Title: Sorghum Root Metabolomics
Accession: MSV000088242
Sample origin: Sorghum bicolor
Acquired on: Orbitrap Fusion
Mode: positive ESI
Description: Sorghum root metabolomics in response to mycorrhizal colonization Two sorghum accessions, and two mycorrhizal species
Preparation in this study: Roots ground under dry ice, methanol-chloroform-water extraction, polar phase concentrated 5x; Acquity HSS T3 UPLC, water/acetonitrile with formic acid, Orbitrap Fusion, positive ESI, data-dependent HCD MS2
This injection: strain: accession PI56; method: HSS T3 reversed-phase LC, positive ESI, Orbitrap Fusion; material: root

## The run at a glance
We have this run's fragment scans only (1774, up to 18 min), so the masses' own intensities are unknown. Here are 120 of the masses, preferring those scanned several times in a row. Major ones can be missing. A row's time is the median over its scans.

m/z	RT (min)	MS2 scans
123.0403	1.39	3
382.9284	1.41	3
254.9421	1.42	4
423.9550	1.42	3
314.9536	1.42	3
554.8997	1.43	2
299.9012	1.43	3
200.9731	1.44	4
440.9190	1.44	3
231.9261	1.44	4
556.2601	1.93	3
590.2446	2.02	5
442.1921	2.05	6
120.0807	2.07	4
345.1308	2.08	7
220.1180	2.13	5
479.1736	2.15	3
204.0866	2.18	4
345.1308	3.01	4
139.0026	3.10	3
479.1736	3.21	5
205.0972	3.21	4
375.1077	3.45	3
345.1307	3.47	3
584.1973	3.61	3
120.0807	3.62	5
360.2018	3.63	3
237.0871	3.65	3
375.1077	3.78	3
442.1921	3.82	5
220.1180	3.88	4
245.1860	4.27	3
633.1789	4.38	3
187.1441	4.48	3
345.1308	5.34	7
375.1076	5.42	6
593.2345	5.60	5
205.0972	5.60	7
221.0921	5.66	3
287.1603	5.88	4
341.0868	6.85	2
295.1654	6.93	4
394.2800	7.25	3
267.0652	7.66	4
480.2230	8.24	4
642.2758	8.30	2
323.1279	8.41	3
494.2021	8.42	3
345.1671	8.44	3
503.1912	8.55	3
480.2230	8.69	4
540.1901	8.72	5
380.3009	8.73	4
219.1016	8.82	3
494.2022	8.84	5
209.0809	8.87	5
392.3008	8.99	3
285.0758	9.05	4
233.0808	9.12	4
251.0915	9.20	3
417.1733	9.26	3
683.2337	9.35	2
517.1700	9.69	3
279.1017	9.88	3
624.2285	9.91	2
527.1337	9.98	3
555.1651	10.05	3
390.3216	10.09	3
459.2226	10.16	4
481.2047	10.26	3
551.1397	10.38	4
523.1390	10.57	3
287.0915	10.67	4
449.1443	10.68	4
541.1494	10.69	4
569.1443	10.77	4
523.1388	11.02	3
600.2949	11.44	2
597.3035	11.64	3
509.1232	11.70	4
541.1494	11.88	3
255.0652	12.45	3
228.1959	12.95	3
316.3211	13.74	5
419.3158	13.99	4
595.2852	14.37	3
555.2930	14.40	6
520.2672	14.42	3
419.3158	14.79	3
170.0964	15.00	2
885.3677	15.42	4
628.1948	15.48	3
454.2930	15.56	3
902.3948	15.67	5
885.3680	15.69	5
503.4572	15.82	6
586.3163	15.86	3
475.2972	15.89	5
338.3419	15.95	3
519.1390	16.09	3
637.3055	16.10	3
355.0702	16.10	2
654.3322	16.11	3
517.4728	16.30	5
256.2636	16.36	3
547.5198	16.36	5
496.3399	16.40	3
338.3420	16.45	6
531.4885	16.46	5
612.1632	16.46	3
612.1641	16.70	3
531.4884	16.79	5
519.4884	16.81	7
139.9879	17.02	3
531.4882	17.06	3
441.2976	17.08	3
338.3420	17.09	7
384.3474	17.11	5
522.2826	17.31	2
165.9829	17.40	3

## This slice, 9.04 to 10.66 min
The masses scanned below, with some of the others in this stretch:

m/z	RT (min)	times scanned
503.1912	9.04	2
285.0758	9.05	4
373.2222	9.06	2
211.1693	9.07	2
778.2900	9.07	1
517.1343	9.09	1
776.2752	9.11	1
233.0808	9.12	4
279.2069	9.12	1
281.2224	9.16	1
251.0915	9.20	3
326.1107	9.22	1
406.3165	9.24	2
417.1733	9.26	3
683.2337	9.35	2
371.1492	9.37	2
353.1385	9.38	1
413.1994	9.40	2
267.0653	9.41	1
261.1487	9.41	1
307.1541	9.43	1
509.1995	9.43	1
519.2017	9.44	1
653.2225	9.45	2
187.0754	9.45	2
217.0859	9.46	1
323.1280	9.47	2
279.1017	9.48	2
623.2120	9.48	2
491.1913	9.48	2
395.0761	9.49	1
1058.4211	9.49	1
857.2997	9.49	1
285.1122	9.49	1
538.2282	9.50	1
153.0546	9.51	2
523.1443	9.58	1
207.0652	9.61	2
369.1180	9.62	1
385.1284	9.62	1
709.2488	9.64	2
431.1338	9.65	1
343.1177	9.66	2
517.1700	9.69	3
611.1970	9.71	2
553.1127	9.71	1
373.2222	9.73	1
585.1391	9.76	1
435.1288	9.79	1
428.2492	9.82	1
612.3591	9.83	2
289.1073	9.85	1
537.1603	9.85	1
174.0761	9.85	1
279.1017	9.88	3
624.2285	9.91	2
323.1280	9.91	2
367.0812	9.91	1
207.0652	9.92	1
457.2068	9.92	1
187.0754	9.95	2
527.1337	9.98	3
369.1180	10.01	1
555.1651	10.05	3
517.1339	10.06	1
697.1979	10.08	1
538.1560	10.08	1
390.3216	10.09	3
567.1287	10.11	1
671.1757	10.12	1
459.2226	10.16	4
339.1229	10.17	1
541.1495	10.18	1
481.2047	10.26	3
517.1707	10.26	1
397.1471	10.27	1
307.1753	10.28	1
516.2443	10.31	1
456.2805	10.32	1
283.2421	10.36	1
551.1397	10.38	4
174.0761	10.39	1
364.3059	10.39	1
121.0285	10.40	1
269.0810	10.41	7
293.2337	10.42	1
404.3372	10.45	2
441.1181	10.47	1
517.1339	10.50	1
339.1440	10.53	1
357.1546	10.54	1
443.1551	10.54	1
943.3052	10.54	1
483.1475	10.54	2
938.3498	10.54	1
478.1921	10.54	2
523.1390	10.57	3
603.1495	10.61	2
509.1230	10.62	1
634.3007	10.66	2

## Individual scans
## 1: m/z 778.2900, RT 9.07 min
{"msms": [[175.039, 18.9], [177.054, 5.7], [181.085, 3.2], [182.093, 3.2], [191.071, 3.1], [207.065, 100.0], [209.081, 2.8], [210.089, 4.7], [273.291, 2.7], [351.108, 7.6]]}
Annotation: Ion C37H48NO17+, likely [M+NH4]+ of C37H44O17; structure open. (p = 0.93).
Fragment ions:
- 207.065 C11H11O4+
- 177.054 C10H9O3+
- 175.039 C10H7O3+

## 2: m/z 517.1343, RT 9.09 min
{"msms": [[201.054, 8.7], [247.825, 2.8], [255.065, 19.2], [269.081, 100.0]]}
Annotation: Ion formula C25H25O12+; adduct and structure open. (p = 0.98).
Possible structures for C25H24O12 [M+H]+ (probability):
- 13% 6'-Malonyl Ononin, COc1ccc(-c2coc3cc(OC4OC(COC(=O)CC(=O)O)C(O)C(O)C4O)ccc3c2=O)cc1
- 11% Cc1ccc(-c2coc3cc(OC4OC(COC(=O)CC(=O)O)C(O)C(O)C4O)cc(O)c3c2=O)cc1
- 4% 4-Malonyl ononin (NMR), COc1ccc(-c2coc3cc(OC4OC(CO)C(OC(=O)CC(=O)O)C(O)C4O)ccc3c2=O)cc1
- 72% other
Fragment ions:
- 269.081 C16H13O4+
- 255.065 C15H11O4+
- 201.054 C12H9O3+

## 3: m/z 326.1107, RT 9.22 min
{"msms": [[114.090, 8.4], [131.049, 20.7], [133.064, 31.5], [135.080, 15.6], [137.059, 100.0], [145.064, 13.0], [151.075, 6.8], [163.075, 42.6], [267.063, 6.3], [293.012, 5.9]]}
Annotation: Fragments with one fitting formula: 151.075 C9H11O2+, 137.059 C8H9O2+, 135.080 C9H11O+. Ranked ion formulas (unconfirmed): C15H15F3N3O2+ 0.34.

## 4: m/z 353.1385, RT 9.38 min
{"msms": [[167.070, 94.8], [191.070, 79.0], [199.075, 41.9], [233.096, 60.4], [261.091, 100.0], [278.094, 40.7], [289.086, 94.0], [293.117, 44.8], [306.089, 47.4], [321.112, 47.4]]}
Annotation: Ion formula C21H21O5+; adduct and structure open. (p = 1.00).
Fragment ions:
- 306.089 C19H14O4+•
- 293.117 C19H17O3+ (C2H4O2 lost)
- 289.086 C19H13O3+
- 278.094 C18H14O3+•
- 261.091 C18H13O2+ (C3H8O3 lost)
- 233.096 C17H13O+
- 199.075 C13H11O2+
- 191.070 C11H11O3+
- 167.070 C9H11O3+

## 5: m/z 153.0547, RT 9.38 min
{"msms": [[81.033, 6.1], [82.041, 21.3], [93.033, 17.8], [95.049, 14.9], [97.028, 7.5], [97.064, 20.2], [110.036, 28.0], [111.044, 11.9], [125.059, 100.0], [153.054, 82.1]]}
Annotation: Ion formula C8H9O3+; adduct and structure open. (p = 1.00).
Fragment ions:
- 153.054 C8H9O3+ precursor
- 125.059 C7H9O2+ (CO lost)
- 111.044 C6H7O2+ (C2H2O lost)
- 110.036 C6H6O2+•
- 97.064 C6H9O+ (C2O2 lost)
- 97.028 C5H5O2+ (C3H4O lost)
- 95.049 C6H7O+ (C2H2O2 lost)
- 93.033 C6H5O+ (C2H4O2 lost)
- 81.033 C5H5O+ (C3H4O2 lost)

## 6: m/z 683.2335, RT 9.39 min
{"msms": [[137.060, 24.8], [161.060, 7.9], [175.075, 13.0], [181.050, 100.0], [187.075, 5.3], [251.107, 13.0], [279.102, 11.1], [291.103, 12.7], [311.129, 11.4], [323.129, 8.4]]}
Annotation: Ion formula C35H39O14+; adduct and structure open. (p = 0.99).
Fragment ions:
- 187.075 C12H11O2+
- 181.050 C9H9O4+
- 175.075 C11H11O2+
- 161.060 C10H9O2+
- 137.060 C8H9O2+

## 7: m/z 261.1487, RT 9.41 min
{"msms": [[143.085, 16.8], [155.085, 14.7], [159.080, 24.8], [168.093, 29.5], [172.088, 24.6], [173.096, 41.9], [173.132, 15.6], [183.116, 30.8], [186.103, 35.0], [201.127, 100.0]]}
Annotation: Ion formula C16H21O3+; adduct and structure open. (p = 1.00).
Fragment ions:
- 201.127 C14H17O+ (C2H4O2 lost)
- 186.103 C13H14O+•
- 183.116 C14H15+ (C2H6O3 lost)
- 173.132 C13H17+ (C3H4O3 lost)
- 173.096 C12H13O+ (C4H8O2 lost)
- 172.088 C12H12O+•
- 168.093 C13H12+•
- 159.080 C11H11O+
- 155.085 C12H11+
- 143.085 C11H11+

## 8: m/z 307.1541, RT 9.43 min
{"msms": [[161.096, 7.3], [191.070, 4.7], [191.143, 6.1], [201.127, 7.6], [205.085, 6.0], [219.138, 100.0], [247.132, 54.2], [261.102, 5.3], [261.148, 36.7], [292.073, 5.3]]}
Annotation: Ion C17H23O5+, likely [M+H]+ of C17H22O5; structure open. (p = 0.85).
Fragment ions:
- 261.148 C16H21O3+ (CH2O2 lost)
- 247.132 C15H19O3+ (C2H4O2 lost)
- 219.138 C14H19O2+ (C3H4O3 lost)
- 205.085 C12H13O3+
- 201.127 C14H17O+
- 191.143 C13H19O+
- 191.070 C11H11O3+
- 161.096 C11H13O+

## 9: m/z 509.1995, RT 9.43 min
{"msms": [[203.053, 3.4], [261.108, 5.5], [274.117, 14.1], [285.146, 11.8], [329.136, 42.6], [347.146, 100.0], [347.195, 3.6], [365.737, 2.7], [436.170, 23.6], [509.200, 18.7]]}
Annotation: Ion C23H34NaO11+, likely [M+Na]+ of C23H34O11; structure open. (p = 0.91).
Fragment ions:
- 509.200 C23H34NaO11+ precursor
- 347.146 C17H24NaO6+
- 329.136 C17H22NaO5+
- 285.146 C16H22NaO3+
- 274.117 C14H19NaO4+•
- 261.108 C13H18NaO4+

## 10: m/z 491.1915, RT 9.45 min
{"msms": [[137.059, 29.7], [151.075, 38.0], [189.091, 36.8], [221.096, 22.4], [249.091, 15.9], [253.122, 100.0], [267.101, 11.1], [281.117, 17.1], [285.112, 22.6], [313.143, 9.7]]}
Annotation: Tentative composition C25H31O10+. (p = 0.78).
Fragment ions:
- 313.143 C19H21O4+
- 285.112 C17H17O4+
- 281.117 C18H17O3+
- 267.101 C17H15O3+
- 253.122 C17H17O2+
- 249.091 C17H13O2+
- 221.096 C16H13O+
- 189.091 C12H13O2+
- 151.075 C9H11O2+
- 137.059 C8H9O2+

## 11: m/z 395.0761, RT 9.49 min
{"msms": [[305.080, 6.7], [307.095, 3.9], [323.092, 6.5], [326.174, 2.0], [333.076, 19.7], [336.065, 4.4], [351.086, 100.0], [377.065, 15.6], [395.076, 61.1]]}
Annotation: Tentative composition C21H15O8+. (p = 0.50).
Fragment ions:
- 395.076 C21H15O8+ precursor
- 377.065 C21H13O7+ (H2O lost)
- 351.086 C20H15O6+ (CO2 lost)
- 333.076 C20H13O5+ (CH2O3 lost)
- 305.080 C19H13O4+ (C2H2O4 lost)

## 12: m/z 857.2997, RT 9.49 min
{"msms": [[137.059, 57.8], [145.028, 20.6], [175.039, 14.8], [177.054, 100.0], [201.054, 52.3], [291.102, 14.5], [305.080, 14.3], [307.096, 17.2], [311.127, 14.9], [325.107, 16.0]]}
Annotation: Fragments with one fitting formula: 137.059 C8H9O2+.

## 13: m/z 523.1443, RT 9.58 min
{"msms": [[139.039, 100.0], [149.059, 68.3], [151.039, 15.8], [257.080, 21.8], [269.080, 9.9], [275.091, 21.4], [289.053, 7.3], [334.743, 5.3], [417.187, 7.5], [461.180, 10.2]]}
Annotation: Ion C24H27O13+, likely [M+H]+ of C24H26O13; structure open. (p = 0.95). Likely class: Flavonoids.
Possible structures for C24H26O13 [M+H]+ (probability):
- 13% O=C(O)CC(=O)OCC1OC(Oc2cc(O)c3c(c2)OC(c2ccc(O)cc2)C(O)C3)C(O)C(O)C1O (in silico)
- 4% O=C(O)CC(=O)OCC1OC(OC2Cc3c(O)cc(O)cc3OC2c2ccc(O)cc2)C(O)C(O)C1O (in silico)
- 83% other
Fragment ions:
- 275.091 C15H15O5+
- 269.080 C16H13O4+
- 257.080 C15H13O4+
- 151.039 C8H7O3+
- 149.059 C9H9O2+
- 139.039 C7H7O3+

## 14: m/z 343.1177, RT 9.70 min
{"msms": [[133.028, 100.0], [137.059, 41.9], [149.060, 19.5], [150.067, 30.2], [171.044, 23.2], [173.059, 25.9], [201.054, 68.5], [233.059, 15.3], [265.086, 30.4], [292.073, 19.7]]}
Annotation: Ion C19H19O6+, likely [M+H]+ of C19H18O6; structure open. (p = 0.92).
Possible structures for C19H18O6 [M+H]+ (probability):
- 14% Decarboxylated 8,5'-diferulic acid, COc1cc(C=Cc2cc(C=CC(=O)O)cc(OC)c2O)ccc1O
- 8% COc1cc(C=Cc2cc(O)c(OC)cc2C=CC(=O)O)ccc1O
- 78% other
Fragment ions:
- 292.073 C18H12O4+•
- 265.086 C17H13O3+ (C2H6O3 lost)
- 233.059 C16H9O2+
- 201.054 C12H9O3+
- 173.059 C11H9O2+
- 171.044 C11H7O2+
- 150.067 C9H10O2+•
- 149.060 C9H9O2+
- 137.059 C8H9O2+
- 133.028 C8H5O2+

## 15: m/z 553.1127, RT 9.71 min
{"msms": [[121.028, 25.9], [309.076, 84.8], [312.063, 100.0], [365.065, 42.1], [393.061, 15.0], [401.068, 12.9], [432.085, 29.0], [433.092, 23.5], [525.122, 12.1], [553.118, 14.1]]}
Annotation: Ion C31H21O10+, likely [M+H]+ of C31H20O10; structure open. (p = 0.85).
Fragment ions:
- 365.065 C20H13O7+
- 312.063 C17H12O6+•
- 121.028 C7H5O2+

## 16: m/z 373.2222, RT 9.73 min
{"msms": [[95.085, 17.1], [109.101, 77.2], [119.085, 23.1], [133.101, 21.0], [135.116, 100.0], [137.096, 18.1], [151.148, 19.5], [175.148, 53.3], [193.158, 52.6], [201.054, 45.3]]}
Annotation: Ion C19H33O7+, likely [M+H]+ of C19H32O7; structure open. (p = 0.83). Likely class: Fatty Acyls.
Fragment ions:
- 201.054 C12H9O3+
- 193.158 C13H21O+
- 175.148 C13H19+
- 151.148 C11H19+
- 137.096 C9H13O+
- 135.116 C10H15+
- 133.101 C10H13+
- 119.085 C9H11+
- 109.101 C8H13+
- 95.085 C7H11+

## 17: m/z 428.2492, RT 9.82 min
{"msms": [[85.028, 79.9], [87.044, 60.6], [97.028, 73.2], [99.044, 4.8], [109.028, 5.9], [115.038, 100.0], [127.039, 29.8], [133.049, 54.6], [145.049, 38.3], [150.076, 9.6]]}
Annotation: Ion C18H38NO10+, likely [M+NH4]+ of C18H34O10; structure open. (p = 0.97). Likely class: Fatty Acyls.
Fragment ions:
- 150.076 C5H12NO4+
- 145.049 C6H9O4+
- 133.049 C5H9O4+
- 127.039 C6H7O3+
- 115.038 C5H7O3+
- 109.028 C6H5O2+
- 99.044 C5H7O2+
- 97.028 C5H5O2+
- 87.044 C4H7O2+
- 85.028 C4H5O2+

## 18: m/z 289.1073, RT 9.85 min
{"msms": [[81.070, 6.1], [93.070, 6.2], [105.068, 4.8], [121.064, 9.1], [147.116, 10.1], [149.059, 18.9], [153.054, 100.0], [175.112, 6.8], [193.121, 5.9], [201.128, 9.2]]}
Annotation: Ion C16H17O5+, likely [M+H]+ of C16H16O5; structure open. (p = 0.83).
Fragment ions:
- 201.128 C14H17O+ (C2O4 lost)
- 175.112 C12H15O+
- 153.054 C8H9O3+
- 149.059 C9H9O2+
- 121.064 C8H9O+
- 93.070 C7H9+
- 81.070 C6H9+

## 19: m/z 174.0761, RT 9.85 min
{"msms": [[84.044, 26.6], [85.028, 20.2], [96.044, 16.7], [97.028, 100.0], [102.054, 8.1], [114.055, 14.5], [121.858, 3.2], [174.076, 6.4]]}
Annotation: Ion formula C7H12NO4+; adduct and structure open. (p = 1.00).
Fragment ions:
- 174.076 C7H12NO4+ precursor
- 114.055 C5H8NO2+ (C2H4O2 lost)
- 102.054 C4H8NO2+ (C3H4O2 lost)
- 97.028 C5H5O2+ (C2H7NO2 lost)
- 96.044 C5H6NO+ (C2H6O3 lost)
- 85.028 C4H5O2+ (C3H7NO2 lost)
- 84.044 C4H6NO+ (C3H6O3 lost)

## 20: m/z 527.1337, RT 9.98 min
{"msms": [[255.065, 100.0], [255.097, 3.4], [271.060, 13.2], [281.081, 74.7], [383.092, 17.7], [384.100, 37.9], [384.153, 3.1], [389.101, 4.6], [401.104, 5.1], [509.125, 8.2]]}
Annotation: Ion C30H23O9+, likely [M+H]+ of C30H22O9; structure open. (p = 0.73).
Fragment ions:
- 389.101 C23H17O6+
- 281.081 C17H13O4+
- 271.060 C15H11O5+
- 255.065 C15H11O4+

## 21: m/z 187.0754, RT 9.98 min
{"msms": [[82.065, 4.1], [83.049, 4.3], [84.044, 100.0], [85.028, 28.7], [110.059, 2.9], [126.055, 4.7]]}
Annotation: Ion formula C12H11O2+; adduct and structure open. A better scan would help confirm this. Some main peaks are unassigned, so the spectrum may be mixed.

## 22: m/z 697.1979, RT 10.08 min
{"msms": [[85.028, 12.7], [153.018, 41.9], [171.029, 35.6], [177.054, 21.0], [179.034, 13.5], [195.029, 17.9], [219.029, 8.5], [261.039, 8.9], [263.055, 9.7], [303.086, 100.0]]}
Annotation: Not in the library, but it fragments like Hesperidin (COc1ccc(C2CC(=O)c3c(O)cc(OC4OC(COC5OC(C)C(O)C(O)C5O)C(O)C(O)C4O)cc3O2)cc1O) offset by +86.0004 = +C3H2O3. Formula C31H36O18, [M+H]+. The scaffold is a hypothesis.
Fragment ions:
- 303.086 C16H15O6+
- 261.039 C13H9O6+
- 219.029 C11H7O5+
- 195.029 C9H7O5+
- 179.034 C9H7O4+
- 177.054 C10H9O3+
- 171.029 C7H7O5+
- 153.018 C7H5O4+
- 85.028 C4H5O2+

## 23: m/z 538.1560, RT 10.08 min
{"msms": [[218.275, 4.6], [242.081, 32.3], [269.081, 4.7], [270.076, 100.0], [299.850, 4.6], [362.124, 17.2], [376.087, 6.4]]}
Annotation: Tentative composition C24H28NO13+. This ion alone may not settle the call.

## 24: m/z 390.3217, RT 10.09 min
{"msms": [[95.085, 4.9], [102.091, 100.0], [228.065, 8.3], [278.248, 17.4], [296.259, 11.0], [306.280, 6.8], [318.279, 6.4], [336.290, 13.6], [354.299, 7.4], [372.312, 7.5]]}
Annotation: Ion C21H44NO5+, likely [M+H]+ of C21H43NO5; structure open. (p = 0.81).
Fragment ions:
- 354.299 C21H40NO3+ (2 H2O lost)
- 318.279 C21H36NO+
- 278.248 C18H32NO+
- 102.091 C5H12NO+
- 95.085 C7H11+

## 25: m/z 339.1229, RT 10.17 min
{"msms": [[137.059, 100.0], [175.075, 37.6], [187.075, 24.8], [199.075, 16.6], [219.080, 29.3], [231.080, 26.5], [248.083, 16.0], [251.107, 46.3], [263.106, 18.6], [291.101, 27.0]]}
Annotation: Ion formula C20H19O5+; adduct and structure open. (p = 0.99).
Fragment ions:
- 291.101 C19H15O3+ (CH4O2 lost)
- 263.106 C18H15O2+ (C2H4O3 lost)
- 251.107 C17H15O2+ (C3H4O3 lost)
- 248.083 C17H12O2+•
- 231.080 C17H11O+
- 219.080 C16H11O+
- 199.075 C13H11O2+
- 187.075 C12H11O2+
- 175.075 C11H11O2+
- 137.059 C8H9O2+

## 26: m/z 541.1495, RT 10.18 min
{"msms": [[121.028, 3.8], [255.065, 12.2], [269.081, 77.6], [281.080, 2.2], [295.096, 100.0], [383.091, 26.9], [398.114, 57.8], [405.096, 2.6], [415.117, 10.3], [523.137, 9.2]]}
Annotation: C31H25O9+ fits the precursor's mass; [M+H]+ of C31H24O9. Structure not assigned.
Fragment ions:
- 523.137 C31H23O8+ (H2O lost)
- 415.117 C25H19O6+
- 398.114 C25H18O5+•
- 383.091 C24H15O5+
- 295.096 C18H15O4+
- 269.081 C16H13O4+
- 255.065 C15H11O4+

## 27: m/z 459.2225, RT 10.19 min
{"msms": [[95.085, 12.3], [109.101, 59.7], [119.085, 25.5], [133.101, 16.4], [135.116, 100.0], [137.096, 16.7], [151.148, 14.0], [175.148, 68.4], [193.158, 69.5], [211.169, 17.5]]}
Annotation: [M+H]+ of C22H34O10; a weak lead is CC1=CC(=O)CC(C)(C)C1CCC(C)OC1OC(COC(=O)CC(=O)O)C(O)C(O)C1O or something close to it. (p = 0.69). Likely class: Fatty Acyls.
Fragment ions:
- 211.169 C13H23O2+
- 193.158 C13H21O+
- 175.148 C13H19+
- 151.148 C11H19+
- 137.096 C9H13O+
- 135.116 C10H15+
- 133.101 C10H13+
- 119.085 C9H11+
- 109.101 C8H13+
- 95.085 C7H11+

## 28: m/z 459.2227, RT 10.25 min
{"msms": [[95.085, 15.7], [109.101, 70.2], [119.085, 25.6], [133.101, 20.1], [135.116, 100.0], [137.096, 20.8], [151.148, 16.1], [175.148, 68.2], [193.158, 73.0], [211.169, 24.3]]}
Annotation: [M+H]+ of C22H34O10; a weak lead is CC1=CC(=O)CC(C)(C)C1CCC(C)OC1OC(COC(=O)CC(=O)O)C(O)C(O)C1O or something close to it. (p = 0.69). Likely class: Fatty Acyls.
Fragment ions:
- 211.169 C13H23O2+
- 193.158 C13H21O+
- 175.148 C13H19+
- 151.148 C11H19+
- 137.096 C9H13O+
- 135.116 C10H15+
- 133.101 C10H13+
- 119.085 C9H11+
- 109.101 C8H13+
- 95.085 C7H11+

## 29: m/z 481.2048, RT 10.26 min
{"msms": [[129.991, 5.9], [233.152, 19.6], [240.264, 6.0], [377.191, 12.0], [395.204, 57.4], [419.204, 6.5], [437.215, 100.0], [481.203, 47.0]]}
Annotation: Ion C22H34NaO10+, likely [M+Na]+ of C22H34O10; structure open.

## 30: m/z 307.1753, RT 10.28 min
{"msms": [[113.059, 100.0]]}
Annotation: Tentative composition C14H27O7+. (p = 0.89).
Fragment ions:
- 113.059 C6H9O2+

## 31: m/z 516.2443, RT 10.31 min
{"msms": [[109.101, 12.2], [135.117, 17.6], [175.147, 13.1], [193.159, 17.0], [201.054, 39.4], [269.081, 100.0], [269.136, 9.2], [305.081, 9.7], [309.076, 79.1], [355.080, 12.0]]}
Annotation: Ion C24H38NO11+, likely [M+NH4]+ of C24H34O11; structure open. A better scan would help confirm this. (p = 0.91).
Fragment ions:
- 269.081 C16H13O4+
- 201.054 C12H9O3+
- 193.159 C13H21O+
- 175.147 C13H19+
- 135.117 C10H15+
- 109.101 C8H13+

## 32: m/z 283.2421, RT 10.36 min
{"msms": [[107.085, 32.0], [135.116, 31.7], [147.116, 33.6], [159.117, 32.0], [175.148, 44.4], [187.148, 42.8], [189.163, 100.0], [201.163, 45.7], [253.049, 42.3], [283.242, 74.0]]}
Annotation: Ion formula C21H31+; adduct and structure open. (p = 0.99).
Possible structures (probability):
- 19% C=CC1CCC2C3C(O)CC4CC(O)CCC4(C)C3CCC12C as [M+H-2H2O]+
- 7% C=CC1CCC2C3CCC4CC(O)CCC4(C)C3CC(O)C12C as [M+H-2H2O]+
- 5% C=CC1CCC2C(=CC=C3CCCCC3=C)CCCC12C as [M+H]+
- 69% other
Fragment ions:
- 283.242 C21H31+ precursor
- 201.163 C15H21+ (C6H10 lost)
- 189.163 C14H21+ (C7H10 lost)
- 187.148 C14H19+ (C7H12 lost)
- 175.148 C13H19+
- 159.117 C12H15+
- 147.116 C11H15+
- 135.116 C10H15+
- 107.085 C8H11+

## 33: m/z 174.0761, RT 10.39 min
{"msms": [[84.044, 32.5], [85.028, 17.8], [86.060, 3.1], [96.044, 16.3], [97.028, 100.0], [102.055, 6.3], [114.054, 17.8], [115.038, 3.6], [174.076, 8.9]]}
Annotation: Ion formula C7H12NO4+; adduct and structure open. (p = 1.00). Likely class: Organooxygen compounds.
Fragment ions:
- 174.076 C7H12NO4+ precursor
- 114.054 C5H8NO2+ (C2H4O2 lost)
- 102.055 C4H8NO2+ (C3H4O2 lost)
- 97.028 C5H5O2+ (C2H7NO2 lost)
- 96.044 C5H6NO+ (C2H6O3 lost)
- 85.028 C4H5O2+ (C3H7NO2 lost)
- 84.044 C4H6NO+ (C3H6O3 lost)

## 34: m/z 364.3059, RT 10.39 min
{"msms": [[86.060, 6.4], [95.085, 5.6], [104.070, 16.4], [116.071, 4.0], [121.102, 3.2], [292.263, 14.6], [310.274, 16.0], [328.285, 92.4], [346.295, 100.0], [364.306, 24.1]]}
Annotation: Ion C19H42NO5+, likely [M+H]+ of C19H41NO5; structure open. (p = 0.97).
Possible structures for C19H41NO5 [M+H]+ (probability):
- 13% 1-amino-11,15-dimethylheptadeca-2,4,5,13,14-pentol, CCC(C)C(O)C(O)CC(C)CCCCCC(O)C(O)CC(O)CN
- 87% other
Fragment ions:
- 364.306 C19H42NO5+ precursor
- 346.295 C19H40NO4+ (H2O lost)
- 328.285 C19H38NO3+ (2 H2O lost)
- 310.274 C19H36NO2+ (3 H2O lost)
- 292.263 C19H34NO+
- 116.071 C5H10NO2+
- 104.070 C4H10NO2+
- 95.085 C7H11+
- 86.060 C4H8NO+

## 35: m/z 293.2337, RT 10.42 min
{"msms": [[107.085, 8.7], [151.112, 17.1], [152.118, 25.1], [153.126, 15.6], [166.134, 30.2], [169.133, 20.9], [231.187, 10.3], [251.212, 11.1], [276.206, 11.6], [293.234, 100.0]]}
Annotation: Tentative composition C16H29N4O+. (p = 0.61).
Fragment ions:
- 293.234 C16H29N4O+ precursor
- 276.206 C16H26N3O+ (NH3 lost)
- 169.133 C9H17N2O+
- 166.134 C9H16N3+
- 152.118 C8H14N3+
- 151.112 C10H15O+
- 107.085 C8H11+

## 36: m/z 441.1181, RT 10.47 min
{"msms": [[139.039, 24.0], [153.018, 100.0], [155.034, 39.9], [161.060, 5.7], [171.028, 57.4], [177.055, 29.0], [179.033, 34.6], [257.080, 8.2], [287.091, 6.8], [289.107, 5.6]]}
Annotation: Ion formula C23H21O9+; adduct and structure open. (p = 0.95).
Fragment ions:
- 289.107 C16H17O5+
- 287.091 C16H15O5+
- 257.080 C15H13O4+
- 179.033 C9H7O4+
- 177.055 C10H9O3+
- 171.028 C7H7O5+
- 155.034 C7H7O4+
- 153.018 C7H5O4+
- 139.039 C7H7O3+

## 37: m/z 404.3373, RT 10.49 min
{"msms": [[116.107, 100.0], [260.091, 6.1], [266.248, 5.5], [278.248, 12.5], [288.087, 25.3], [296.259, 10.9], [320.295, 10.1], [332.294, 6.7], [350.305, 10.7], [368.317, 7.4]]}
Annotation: Ion C22H46NO5+, likely [M+H]+ of C22H45NO5; structure open. A better scan would help confirm this. (p = 0.73).
Fragment ions:
- 350.305 C22H40NO2+ (3 H2O lost)
- 332.294 C22H38NO+
- 116.107 C6H14NO+

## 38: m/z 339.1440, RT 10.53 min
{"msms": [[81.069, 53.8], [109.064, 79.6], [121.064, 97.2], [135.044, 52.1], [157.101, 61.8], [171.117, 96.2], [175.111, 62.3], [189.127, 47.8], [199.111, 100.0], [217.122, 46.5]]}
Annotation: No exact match. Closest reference: 7,8-Dihydroxy calonectrin, CC(=O)OCC12C(C=C(C)C(O)C1O)OC1C(OC(C)=O)CC2(C)C12CO2 ([M+H-H2O]+ 365.1595), shifted by -26.0157 (-C2H2). Ion formula C17H23O7+. The formula is firmer than the structure.
Fragment ions:
- 217.122 C14H17O2+
- 199.111 C14H15O+
- 189.127 C13H17O+
- 175.111 C12H15O+
- 171.117 C13H15+
- 157.101 C12H13+
- 121.064 C8H9O+
- 109.064 C7H9O+
- 81.069 C6H9+

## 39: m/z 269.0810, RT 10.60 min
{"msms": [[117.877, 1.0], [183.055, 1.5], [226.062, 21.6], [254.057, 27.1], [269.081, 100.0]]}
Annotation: Ion C16H13O4+, likely [M+H]+ of C16H12O4; structure open. (p = 0.90). Likely class: Flavonoids.
Possible structures for C16H12O4 [M+H]+ (probability):
- 18% Tectochrysin, COc1cc(O)c2c(=O)cc(-c3ccccc3)oc2c1
- 4% Trigraecum, COc1cc2c(=O)cc(-c3ccccc3)oc2cc1O
- 78% other
Fragment ions:
- 269.081 C16H13O4+ precursor
- 254.057 C15H10O4+•
- 226.062 C14H10O3+•

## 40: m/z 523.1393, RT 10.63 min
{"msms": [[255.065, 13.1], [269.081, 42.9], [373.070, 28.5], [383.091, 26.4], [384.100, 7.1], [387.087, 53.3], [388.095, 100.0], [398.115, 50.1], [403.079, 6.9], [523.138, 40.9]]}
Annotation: Tentative composition C31H23O8+. This ion alone may not settle the call.

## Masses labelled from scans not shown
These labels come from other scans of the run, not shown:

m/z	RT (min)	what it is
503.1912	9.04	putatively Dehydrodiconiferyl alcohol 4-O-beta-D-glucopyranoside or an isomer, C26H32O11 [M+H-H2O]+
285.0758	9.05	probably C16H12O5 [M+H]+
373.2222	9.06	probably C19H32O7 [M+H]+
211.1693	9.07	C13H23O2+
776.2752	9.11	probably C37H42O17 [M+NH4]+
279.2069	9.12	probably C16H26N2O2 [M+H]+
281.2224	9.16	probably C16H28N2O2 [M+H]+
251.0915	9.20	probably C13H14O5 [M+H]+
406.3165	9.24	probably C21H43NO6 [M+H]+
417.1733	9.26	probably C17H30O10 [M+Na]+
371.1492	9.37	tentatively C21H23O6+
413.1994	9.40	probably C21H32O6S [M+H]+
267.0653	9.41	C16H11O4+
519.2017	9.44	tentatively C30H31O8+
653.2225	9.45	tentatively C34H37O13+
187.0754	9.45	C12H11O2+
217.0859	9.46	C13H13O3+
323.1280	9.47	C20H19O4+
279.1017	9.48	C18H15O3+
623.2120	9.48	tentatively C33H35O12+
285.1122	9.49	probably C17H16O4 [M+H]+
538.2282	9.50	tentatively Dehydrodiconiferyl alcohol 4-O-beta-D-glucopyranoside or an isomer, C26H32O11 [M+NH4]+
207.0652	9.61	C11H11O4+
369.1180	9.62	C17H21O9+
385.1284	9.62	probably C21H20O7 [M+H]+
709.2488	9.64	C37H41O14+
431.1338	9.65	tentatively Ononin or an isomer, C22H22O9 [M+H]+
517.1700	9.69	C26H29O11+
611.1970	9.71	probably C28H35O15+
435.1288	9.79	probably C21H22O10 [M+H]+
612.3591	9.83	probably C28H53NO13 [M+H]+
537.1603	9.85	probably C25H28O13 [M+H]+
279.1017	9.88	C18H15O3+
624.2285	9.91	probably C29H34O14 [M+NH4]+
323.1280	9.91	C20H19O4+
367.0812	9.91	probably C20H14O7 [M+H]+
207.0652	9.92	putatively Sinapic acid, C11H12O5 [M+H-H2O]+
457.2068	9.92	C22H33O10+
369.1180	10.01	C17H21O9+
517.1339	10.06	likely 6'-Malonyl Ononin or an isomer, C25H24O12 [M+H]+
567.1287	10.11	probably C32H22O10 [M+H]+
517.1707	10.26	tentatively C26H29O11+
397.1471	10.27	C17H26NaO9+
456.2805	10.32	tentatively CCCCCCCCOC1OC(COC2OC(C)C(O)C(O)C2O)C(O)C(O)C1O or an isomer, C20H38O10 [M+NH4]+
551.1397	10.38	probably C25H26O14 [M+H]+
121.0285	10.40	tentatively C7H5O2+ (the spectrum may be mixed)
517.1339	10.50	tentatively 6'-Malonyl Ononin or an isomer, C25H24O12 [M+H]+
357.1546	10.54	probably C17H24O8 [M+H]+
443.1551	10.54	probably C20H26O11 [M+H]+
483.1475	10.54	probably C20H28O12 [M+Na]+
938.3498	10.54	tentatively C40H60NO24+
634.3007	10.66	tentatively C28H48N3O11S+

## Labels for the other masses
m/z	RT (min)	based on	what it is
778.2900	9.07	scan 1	probably C37H44O17 [M+NH4]+
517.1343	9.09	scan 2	C25H25O12+
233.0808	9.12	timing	probably [M+H-H2O]+ of the molecule that gives 251.0915 (C13H14O5)
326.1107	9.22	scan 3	unassigned
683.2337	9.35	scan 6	C35H39O14+
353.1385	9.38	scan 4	C21H21O5+
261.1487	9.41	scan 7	C16H21O3+
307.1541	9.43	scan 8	probably C17H22O5 [M+H]+
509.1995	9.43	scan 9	probably C23H34O11 [M+Na]+
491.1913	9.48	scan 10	tentatively C25H31O10+
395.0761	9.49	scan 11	tentatively C21H15O8+
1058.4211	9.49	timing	probably [2M+NH4]+ of the molecule that gives 538.2282 (C26H32O11)
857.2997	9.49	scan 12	unassigned
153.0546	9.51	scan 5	C8H9O3+
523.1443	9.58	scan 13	probably C24H26O13 [M+H]+
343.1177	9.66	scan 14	probably C19H18O6 [M+H]+
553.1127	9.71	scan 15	probably C31H20O10 [M+H]+
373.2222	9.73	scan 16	probably C19H32O7 [M+H]+
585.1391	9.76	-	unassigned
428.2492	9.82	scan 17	probably C18H34O10 [M+NH4]+
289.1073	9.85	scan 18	probably C16H16O5 [M+H]+
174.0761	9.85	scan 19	C7H12NO4+
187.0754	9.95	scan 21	probably C12H11O2+ (the spectrum may be mixed)
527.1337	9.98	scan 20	probably C30H22O9 [M+H]+
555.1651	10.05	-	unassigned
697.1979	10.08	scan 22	probably C31H36O18 [M+H]+
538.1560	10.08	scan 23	tentatively C24H28NO13+
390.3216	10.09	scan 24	probably C21H43NO5 [M+H]+
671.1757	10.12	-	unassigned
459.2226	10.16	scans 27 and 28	tentatively CC1=CC(=O)CC(C)(C)C1CCC(C)OC1OC(COC(=O)CC(=O)O)C(O)C(O)C1O or an isomer, C22H34O10 [M+H]+
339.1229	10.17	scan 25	C20H19O5+
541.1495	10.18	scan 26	probably C31H24O9 [M+H]+
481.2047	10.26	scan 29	probably C22H34O10 [M+Na]+
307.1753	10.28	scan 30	tentatively C14H27O7+
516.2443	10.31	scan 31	probably C24H34O11 [M+NH4]+
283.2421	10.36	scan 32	C21H31+
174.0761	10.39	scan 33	C7H12NO4+
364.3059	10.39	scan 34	probably C19H41NO5 [M+H]+
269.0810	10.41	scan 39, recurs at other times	probably C16H12O4 [M+H]+ (perhaps background, or a peak's tail)
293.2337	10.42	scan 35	tentatively C16H29N4O+
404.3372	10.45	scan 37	probably C22H45NO5 [M+H]+
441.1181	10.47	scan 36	C23H21O9+
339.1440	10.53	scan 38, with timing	probably [M+H-H2O]+ of the molecule that gives 357.1546 (C17H24O8)
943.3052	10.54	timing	probably [2M+Na]+ of the molecule that gives 483.1475 (C20H28O12)
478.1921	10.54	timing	probably [M+NH4]+ of the molecule that gives 483.1475 (C20H28O12)
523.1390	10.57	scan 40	tentatively C31H23O8+
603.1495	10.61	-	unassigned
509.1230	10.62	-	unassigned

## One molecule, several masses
- At 9.20 min, 2 masses probably come from one molecule, C13H14O5: 251.0915 [M+H]+ and 233.0808 [M+H-H2O]+.
- At 9.50 min, 2 masses probably come from one molecule, tentatively Dehydrodiconiferyl alcohol 4-O-beta-D-glucopyranoside or an isomer (C26H32O11): 538.2282 [M+NH4]+ and 1058.4211 [2M+NH4]+.
- At 10.54 min, 2 masses probably come from one molecule, C17H24O8: 357.1546 [M+H]+ and 339.1440 [M+H-H2O]+.
- At 10.54 min, 3 masses probably come from one molecule, C20H28O12: 483.1475 [M+Na]+, 478.1921 [M+NH4]+ and 943.3052 [2M+Na]+.